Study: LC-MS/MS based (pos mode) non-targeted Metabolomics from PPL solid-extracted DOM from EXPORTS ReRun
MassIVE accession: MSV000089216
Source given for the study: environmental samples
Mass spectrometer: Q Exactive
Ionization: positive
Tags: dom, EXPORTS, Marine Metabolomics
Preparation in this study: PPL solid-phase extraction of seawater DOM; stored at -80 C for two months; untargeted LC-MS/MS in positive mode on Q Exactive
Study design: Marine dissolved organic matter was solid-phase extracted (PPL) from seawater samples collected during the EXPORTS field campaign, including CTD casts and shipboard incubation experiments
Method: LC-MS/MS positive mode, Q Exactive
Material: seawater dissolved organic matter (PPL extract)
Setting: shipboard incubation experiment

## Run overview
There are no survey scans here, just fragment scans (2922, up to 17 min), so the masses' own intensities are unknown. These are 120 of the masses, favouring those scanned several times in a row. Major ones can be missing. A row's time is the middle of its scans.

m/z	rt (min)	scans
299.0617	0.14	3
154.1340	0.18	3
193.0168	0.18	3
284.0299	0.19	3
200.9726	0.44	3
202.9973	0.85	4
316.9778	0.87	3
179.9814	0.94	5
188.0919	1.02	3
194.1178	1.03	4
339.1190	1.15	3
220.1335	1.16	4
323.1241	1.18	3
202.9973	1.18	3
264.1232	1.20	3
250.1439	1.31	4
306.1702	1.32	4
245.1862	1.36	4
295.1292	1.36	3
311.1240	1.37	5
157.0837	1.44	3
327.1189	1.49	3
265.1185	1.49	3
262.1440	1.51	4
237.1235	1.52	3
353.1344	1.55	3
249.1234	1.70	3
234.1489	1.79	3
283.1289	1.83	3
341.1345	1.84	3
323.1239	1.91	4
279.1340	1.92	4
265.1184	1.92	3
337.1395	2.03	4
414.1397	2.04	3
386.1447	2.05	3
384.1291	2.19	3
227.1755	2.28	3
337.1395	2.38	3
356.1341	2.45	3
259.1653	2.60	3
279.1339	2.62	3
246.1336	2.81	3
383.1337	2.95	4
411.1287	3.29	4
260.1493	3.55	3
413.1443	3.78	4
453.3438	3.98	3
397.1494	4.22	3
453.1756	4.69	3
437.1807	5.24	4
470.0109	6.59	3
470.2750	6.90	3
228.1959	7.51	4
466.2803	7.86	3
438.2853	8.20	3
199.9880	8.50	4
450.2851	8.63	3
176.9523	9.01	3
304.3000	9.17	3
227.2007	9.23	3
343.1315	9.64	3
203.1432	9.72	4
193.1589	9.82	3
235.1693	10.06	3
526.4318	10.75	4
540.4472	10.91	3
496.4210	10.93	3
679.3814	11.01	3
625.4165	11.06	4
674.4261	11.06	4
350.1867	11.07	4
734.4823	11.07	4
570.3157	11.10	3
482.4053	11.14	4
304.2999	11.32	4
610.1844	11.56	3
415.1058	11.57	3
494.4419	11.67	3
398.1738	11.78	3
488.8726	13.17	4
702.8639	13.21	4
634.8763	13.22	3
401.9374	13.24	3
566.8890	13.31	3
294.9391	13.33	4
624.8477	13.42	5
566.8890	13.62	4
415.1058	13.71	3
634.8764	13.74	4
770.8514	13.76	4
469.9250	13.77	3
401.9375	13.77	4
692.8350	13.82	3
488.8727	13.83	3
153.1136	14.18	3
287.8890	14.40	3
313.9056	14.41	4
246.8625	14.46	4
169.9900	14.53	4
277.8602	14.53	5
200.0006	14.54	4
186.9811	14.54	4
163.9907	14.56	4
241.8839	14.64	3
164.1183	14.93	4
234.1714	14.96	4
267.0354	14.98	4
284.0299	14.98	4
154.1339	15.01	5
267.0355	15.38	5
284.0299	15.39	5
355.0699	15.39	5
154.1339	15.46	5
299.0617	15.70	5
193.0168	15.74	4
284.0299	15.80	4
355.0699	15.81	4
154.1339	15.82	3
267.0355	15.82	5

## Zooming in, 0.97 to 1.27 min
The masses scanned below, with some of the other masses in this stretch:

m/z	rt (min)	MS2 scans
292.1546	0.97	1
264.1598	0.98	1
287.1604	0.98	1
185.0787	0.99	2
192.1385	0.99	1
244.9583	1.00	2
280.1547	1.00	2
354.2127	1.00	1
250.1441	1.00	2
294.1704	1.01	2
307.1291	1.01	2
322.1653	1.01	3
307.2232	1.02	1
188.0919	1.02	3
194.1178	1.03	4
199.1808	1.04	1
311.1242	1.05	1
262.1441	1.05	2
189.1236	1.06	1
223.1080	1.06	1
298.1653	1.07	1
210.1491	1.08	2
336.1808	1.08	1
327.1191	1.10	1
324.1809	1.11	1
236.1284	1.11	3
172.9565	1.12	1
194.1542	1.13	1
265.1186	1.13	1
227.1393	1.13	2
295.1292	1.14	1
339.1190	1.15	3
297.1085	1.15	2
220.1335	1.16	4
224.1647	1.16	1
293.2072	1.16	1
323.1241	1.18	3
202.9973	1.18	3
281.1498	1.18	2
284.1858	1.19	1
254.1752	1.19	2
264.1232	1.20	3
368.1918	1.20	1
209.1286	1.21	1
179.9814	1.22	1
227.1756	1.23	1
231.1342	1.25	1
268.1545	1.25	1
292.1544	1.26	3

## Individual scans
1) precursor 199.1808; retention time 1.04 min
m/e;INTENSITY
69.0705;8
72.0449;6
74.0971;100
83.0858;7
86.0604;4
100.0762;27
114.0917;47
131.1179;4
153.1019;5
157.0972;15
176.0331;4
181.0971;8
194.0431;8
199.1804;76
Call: Likely formula C11H22N2O ([M+H]+, ion C11H23N2O+). Confidence 0.88. Likely class: Organic carbonic acids and derivatives.
Ranked candidates for C11H22N2O [M+H]+: 3-cyclohexyl-1,1-diethylurea, CCN(CC)C(=O)NC1CCCCC1 (0.20); not listed (0.80)
Peak formulas, by exact mass: m/z 69.0705 C5H9+ loss of C6H14N2O; m/z 72.0449 C3H6NO+ loss of C8H17N; m/z 74.0971 C4H12N+ loss of C7H11NO; m/z 83.0858 C6H11+ loss of C5H12N2O; m/z 100.0762 C5H10NO+ loss of C6H13N; m/z 114.0917 C6H12NO+ loss of C5H11N; m/z 131.1179 C6H15N2O+ loss of C5H8; m/z 199.1804 C11H23N2O+ precursor

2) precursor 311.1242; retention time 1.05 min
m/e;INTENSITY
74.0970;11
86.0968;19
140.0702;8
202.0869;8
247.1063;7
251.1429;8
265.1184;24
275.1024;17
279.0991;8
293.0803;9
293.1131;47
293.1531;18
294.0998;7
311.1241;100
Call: Likely formula C14H18N2O6 ([M+H]+, ion C14H19N2O6+).

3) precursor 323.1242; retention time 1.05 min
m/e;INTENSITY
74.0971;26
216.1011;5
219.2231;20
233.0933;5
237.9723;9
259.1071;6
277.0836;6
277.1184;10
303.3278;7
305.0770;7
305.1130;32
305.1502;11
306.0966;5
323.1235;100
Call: Ion formula C15H19N2O6+; adduct and structure open. A better scan would help confirm this.

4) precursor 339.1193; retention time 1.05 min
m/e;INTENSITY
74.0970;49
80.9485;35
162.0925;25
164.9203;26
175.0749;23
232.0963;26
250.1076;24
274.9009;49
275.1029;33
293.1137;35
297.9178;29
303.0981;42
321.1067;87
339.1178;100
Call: Tentative composition C15H19N2O7+. A better scan would help confirm this.

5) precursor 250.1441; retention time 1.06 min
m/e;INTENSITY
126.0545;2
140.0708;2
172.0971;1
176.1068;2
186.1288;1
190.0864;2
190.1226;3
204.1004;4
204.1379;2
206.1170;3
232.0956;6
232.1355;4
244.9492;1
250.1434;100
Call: Ion formula C14H20NO3+; adduct and structure open. A better scan would help confirm this.

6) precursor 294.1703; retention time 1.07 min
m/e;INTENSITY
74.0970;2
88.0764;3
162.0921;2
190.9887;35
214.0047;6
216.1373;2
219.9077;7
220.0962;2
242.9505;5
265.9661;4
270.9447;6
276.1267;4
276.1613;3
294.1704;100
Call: Tentative composition C16H24NO4+. Another ion of the same compound would help confirm this.

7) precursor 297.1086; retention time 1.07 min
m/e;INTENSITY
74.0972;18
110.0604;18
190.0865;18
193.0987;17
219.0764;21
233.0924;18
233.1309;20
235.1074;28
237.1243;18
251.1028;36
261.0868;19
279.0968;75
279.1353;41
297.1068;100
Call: Tentative composition C13H17N2O6+. A better scan would help confirm this.

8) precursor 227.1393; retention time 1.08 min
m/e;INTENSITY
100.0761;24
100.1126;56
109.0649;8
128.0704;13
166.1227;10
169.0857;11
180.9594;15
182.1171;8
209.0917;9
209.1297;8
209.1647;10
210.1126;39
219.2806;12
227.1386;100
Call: Likely formula C11H18N2O3 ([M+H]+, ion C11H19N2O3+). Confidence 0.78.
Peak formulas, by exact mass: m/z 100.0761 C5H10NO+ loss of C6H9NO2; m/z 100.1126 C6H14N+ loss of C5H5NO3; m/z 109.0649 C7H9O+ loss of C4H10N2O2; m/z 128.0704 C6H10NO2+ loss of C5H9NO; m/z 166.1227 C10H16NO+ loss of CH3NO2; m/z 169.0857 C9H13O3+ loss of C2H6N2; m/z 209.1297 C11H17N2O2+ loss of H2O; m/z 210.1126 C11H16NO3+ loss of NH3; m/z 227.1386 C11H19N2O3+ precursor

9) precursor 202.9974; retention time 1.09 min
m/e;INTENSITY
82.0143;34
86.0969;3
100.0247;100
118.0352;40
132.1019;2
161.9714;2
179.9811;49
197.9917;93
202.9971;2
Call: Reads as magnesium adduct ion (MgC4H7N2O4S+). Confidence 0.50.

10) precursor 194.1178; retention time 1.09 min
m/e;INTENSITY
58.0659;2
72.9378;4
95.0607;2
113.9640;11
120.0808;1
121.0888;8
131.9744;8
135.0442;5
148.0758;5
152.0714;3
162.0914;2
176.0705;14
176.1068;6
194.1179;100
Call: Tentative composition C11H16NO2+. A better scan would help confirm this.

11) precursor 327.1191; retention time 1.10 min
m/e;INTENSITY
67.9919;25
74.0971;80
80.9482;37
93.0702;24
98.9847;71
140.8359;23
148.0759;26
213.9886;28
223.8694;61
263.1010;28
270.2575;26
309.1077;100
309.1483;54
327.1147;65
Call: Tentative composition C14H19N2O7+. A better scan would help confirm this.

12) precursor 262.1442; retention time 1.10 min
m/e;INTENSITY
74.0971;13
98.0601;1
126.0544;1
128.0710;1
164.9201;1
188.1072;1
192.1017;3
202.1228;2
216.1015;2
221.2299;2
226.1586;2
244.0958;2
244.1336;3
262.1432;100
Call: Tentative composition C15H20NO3+. Confidence 0.75.
Peak formulas, by exact mass: m/z 74.0971 C4H12N+ loss of C11H8O3; m/z 98.0601 C5H8NO+ loss of C10H12O2; m/z 126.0544 C6H8NO2+ loss of C9H12O; m/z 128.0710 C6H10NO2+ loss of C9H10O; m/z 188.1072 C12H14NO+ loss of C3H6O2; m/z 192.1017 C11H14NO2+ loss of C4H6O; m/z 202.1228 C13H16NO+ loss of C2H4O2; m/z 244.1336 C15H18NO2+ loss of H2O; m/z 262.1432 C15H20NO3+ precursor

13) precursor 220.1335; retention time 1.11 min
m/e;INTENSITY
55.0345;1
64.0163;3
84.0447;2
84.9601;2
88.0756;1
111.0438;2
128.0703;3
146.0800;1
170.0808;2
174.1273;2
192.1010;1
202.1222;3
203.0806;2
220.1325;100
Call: Tentative composition C13H18NO2+. A better scan would help confirm this.

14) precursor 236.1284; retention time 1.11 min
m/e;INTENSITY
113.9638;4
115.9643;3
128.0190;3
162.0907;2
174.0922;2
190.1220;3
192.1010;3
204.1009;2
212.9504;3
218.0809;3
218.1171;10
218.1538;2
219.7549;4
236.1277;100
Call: Tentative composition C13H18NO3+.

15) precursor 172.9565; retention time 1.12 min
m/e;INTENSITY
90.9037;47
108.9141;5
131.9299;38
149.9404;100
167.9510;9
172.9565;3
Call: Likely inorganic or metal-containing ion. Confidence 0.80.

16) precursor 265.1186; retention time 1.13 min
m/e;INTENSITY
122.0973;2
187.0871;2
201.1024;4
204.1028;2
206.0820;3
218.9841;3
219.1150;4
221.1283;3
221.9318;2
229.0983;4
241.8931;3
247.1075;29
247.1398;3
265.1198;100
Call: Ion formula C13H17N2O4+; adduct and structure open.

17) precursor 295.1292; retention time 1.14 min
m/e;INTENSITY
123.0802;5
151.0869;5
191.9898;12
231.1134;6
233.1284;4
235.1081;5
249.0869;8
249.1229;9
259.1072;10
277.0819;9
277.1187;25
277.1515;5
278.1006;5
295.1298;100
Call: Likely formula C14H18N2O5 ([M+H]+, ion C14H19N2O5+). Confidence 0.72.
Peak formulas, by exact mass: m/z 123.0802 C8H11O+ loss of C6H8N2O4; m/z 151.0869 C8H11N2O+ loss of C6H8O4; m/z 231.1134 C13H15N2O2+ loss of CH2O2 + H2O; m/z 233.1284 C13H17N2O2+ loss of CH2O3; m/z 235.1081 C12H15N2O3+ loss of C2H4O2; m/z 249.0869 C12H13N2O4+ loss of C2H6O; m/z 277.1187 C14H17N2O4+ loss of H2O; m/z 295.1298 C14H19N2O5+ precursor

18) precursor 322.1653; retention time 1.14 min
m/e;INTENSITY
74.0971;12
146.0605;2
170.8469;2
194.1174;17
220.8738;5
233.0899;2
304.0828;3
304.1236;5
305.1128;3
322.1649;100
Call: Tentative composition C17H24NO5+. A better scan would help confirm this. Confidence 0.79.
Peak formulas, by exact mass: m/z 74.0971 C4H12N+; m/z 146.0605 C9H8NO+ loss of C8H16O4; m/z 194.1174 C11H16NO2+ loss of C6H8O3; m/z 322.1649 C17H24NO5+ precursor

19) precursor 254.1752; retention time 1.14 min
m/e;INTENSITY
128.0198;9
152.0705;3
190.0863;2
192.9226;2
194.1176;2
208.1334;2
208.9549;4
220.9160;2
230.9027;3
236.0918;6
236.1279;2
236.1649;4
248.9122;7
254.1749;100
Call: Ion formula C14H24NO3+; adduct and structure open. A better scan would help confirm this.

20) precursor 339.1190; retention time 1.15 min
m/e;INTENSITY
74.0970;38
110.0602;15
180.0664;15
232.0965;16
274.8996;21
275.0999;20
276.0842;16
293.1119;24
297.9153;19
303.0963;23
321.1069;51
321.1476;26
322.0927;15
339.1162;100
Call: Tentative composition C15H19N2O7+. A better scan would help confirm this.

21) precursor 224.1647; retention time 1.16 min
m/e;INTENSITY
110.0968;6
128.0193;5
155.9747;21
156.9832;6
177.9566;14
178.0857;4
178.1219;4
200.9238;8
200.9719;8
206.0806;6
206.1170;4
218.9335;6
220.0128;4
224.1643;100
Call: Tentative composition C13H22NO2+. A better scan would help confirm this.

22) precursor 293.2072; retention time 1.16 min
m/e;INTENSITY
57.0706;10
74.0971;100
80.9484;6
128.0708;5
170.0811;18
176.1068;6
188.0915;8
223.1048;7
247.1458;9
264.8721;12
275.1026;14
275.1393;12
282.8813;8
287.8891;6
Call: Tentative composition C13H29N2O5+. Another ion of the same compound would help confirm this. Confidence 0.66.
Peak formulas, by exact mass: m/z 57.0706 C4H9+; m/z 74.0971 C4H12N+; m/z 128.0708 C6H10NO2+; m/z 176.1068 C11H14NO+

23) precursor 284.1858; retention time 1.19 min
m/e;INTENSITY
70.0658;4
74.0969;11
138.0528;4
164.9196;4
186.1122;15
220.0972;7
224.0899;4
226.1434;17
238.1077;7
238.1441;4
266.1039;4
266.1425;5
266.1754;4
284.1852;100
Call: Ion formula C15H26NO4+; adduct and structure open.

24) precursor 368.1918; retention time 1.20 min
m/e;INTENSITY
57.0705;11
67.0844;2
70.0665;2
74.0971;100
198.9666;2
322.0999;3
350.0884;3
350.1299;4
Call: Tentative formulas, best first: C15H30NO9+ 0.66. Low-mass fragments fit 74.0971 C4H12N+, 57.0705 C4H9+.

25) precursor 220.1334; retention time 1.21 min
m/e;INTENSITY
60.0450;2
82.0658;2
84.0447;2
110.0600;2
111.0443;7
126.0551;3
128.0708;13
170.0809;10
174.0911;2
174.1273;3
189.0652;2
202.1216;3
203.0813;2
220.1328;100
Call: Likely formula C13H17NO2 ([M+H]+, ion C13H18NO2+). Confidence 0.78.
Peak formulas, by exact mass: m/z 60.0450 C2H6NO+ loss of C11H12O; m/z 82.0658 C5H8N+ loss of C8H10O2; m/z 84.0447 C4H6NO+ loss of C9H12O; m/z 110.0600 C6H8NO+ loss of C7H10O; m/z 111.0443 C6H7O2+ loss of C7H11N; m/z 126.0551 C6H8NO2+ loss of C7H10; m/z 128.0708 C6H10NO2+ loss of C7H8; m/z 174.0911 C11H12NO+ loss of C2H6O; m/z 174.1273 C12H16N+ loss of CH2O2; m/z 220.1328 C13H18NO2+ precursor

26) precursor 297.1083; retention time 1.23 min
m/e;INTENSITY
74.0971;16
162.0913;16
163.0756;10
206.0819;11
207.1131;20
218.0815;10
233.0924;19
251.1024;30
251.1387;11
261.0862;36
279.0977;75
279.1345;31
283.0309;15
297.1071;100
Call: Likely formula C13H16N2O6 ([M+H]+, ion C13H17N2O6+). Confidence 0.76.
Ranked candidates for C13H16N2O6 [M+H]+: O=C(O)CCCN=CC=C1C=C(C(=O)O)NC(C(=O)O)C1 (0.13); O=C(O)CCC(N=CC=C1C=C(C(=O)O)NCC1)C(=O)O (0.04); Cc1ncc(CO)c(C=NC(CCC(=O)O)C(=O)O)c1O (0.04); not listed (0.79)
Peak formulas, by exact mass: m/z 74.0971 C4H12N+; m/z 162.0913 C10H12NO+ loss of C3H5NO5; m/z 163.0756 C10H11O2+ loss of C3H6N2O4; m/z 206.0819 C11H12NO3+ loss of C2H5NO3; m/z 207.1131 C11H15N2O2+ loss of C2H2O4; m/z 218.0815 C12H12NO3+ loss of CH5NO3; m/z 233.0924 C12H13N2O3+ loss of CH2O2 + H2O; m/z 251.1024 C12H15N2O4+ loss of CH2O2; m/z 279.0977 C13H15N2O5+ loss of H2O; m/z 297.1071 C13H17N2O6+ precursor

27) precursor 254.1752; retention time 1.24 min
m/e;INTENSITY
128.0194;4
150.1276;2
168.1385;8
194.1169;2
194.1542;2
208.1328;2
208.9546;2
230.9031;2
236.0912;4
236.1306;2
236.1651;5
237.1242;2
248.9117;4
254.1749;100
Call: Tentative composition C14H24NO3+. A better scan would help confirm this.

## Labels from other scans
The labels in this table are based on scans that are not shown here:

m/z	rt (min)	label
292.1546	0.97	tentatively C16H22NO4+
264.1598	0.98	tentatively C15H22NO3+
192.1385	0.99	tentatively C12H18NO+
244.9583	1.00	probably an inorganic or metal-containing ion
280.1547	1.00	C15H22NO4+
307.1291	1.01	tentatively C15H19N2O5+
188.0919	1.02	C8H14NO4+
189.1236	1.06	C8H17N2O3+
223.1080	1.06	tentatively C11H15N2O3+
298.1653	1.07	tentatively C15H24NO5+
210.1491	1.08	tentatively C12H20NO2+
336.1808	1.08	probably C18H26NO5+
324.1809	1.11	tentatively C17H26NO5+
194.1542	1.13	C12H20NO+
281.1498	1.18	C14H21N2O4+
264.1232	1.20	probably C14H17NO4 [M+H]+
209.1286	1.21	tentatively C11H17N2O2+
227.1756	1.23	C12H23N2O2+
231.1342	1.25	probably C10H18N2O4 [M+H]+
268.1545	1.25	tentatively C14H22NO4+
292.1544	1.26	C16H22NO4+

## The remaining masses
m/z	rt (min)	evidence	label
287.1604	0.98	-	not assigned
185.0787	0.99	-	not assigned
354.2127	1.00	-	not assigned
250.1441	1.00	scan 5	probably C14H20NO3+
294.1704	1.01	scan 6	tentatively C16H24NO4+
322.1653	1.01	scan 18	tentatively C17H24NO5+
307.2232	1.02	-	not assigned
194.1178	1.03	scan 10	tentatively C11H16NO2+
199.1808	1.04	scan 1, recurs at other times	probably C11H22N2O [M+H]+ (perhaps background, or a peak's tail)
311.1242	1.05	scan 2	probably C14H18N2O6 [M+H]+
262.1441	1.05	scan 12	tentatively C15H20NO3+
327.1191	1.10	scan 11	tentatively C14H19N2O7+
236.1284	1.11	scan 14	tentatively C13H18NO3+
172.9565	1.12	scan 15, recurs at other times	probably an inorganic or metal-containing ion (perhaps background, or a peak's tail)
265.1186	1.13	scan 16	probably C13H17N2O4+
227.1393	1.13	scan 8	probably C11H18N2O3 [M+H]+
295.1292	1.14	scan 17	probably C14H18N2O5 [M+H]+
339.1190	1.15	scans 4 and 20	tentatively C15H19N2O7+
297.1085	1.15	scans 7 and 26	probably C13H16N2O6 [M+H]+
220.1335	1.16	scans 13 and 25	probably C13H17NO2 [M+H]+
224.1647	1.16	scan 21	tentatively C13H22NO2+
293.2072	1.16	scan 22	tentatively C13H29N2O5+
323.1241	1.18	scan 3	probably C15H19N2O6+
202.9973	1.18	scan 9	probably a magnesium adduct ion
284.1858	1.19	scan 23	probably C15H26NO4+
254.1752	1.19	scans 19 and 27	probably C14H24NO3+
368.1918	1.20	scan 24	not assigned
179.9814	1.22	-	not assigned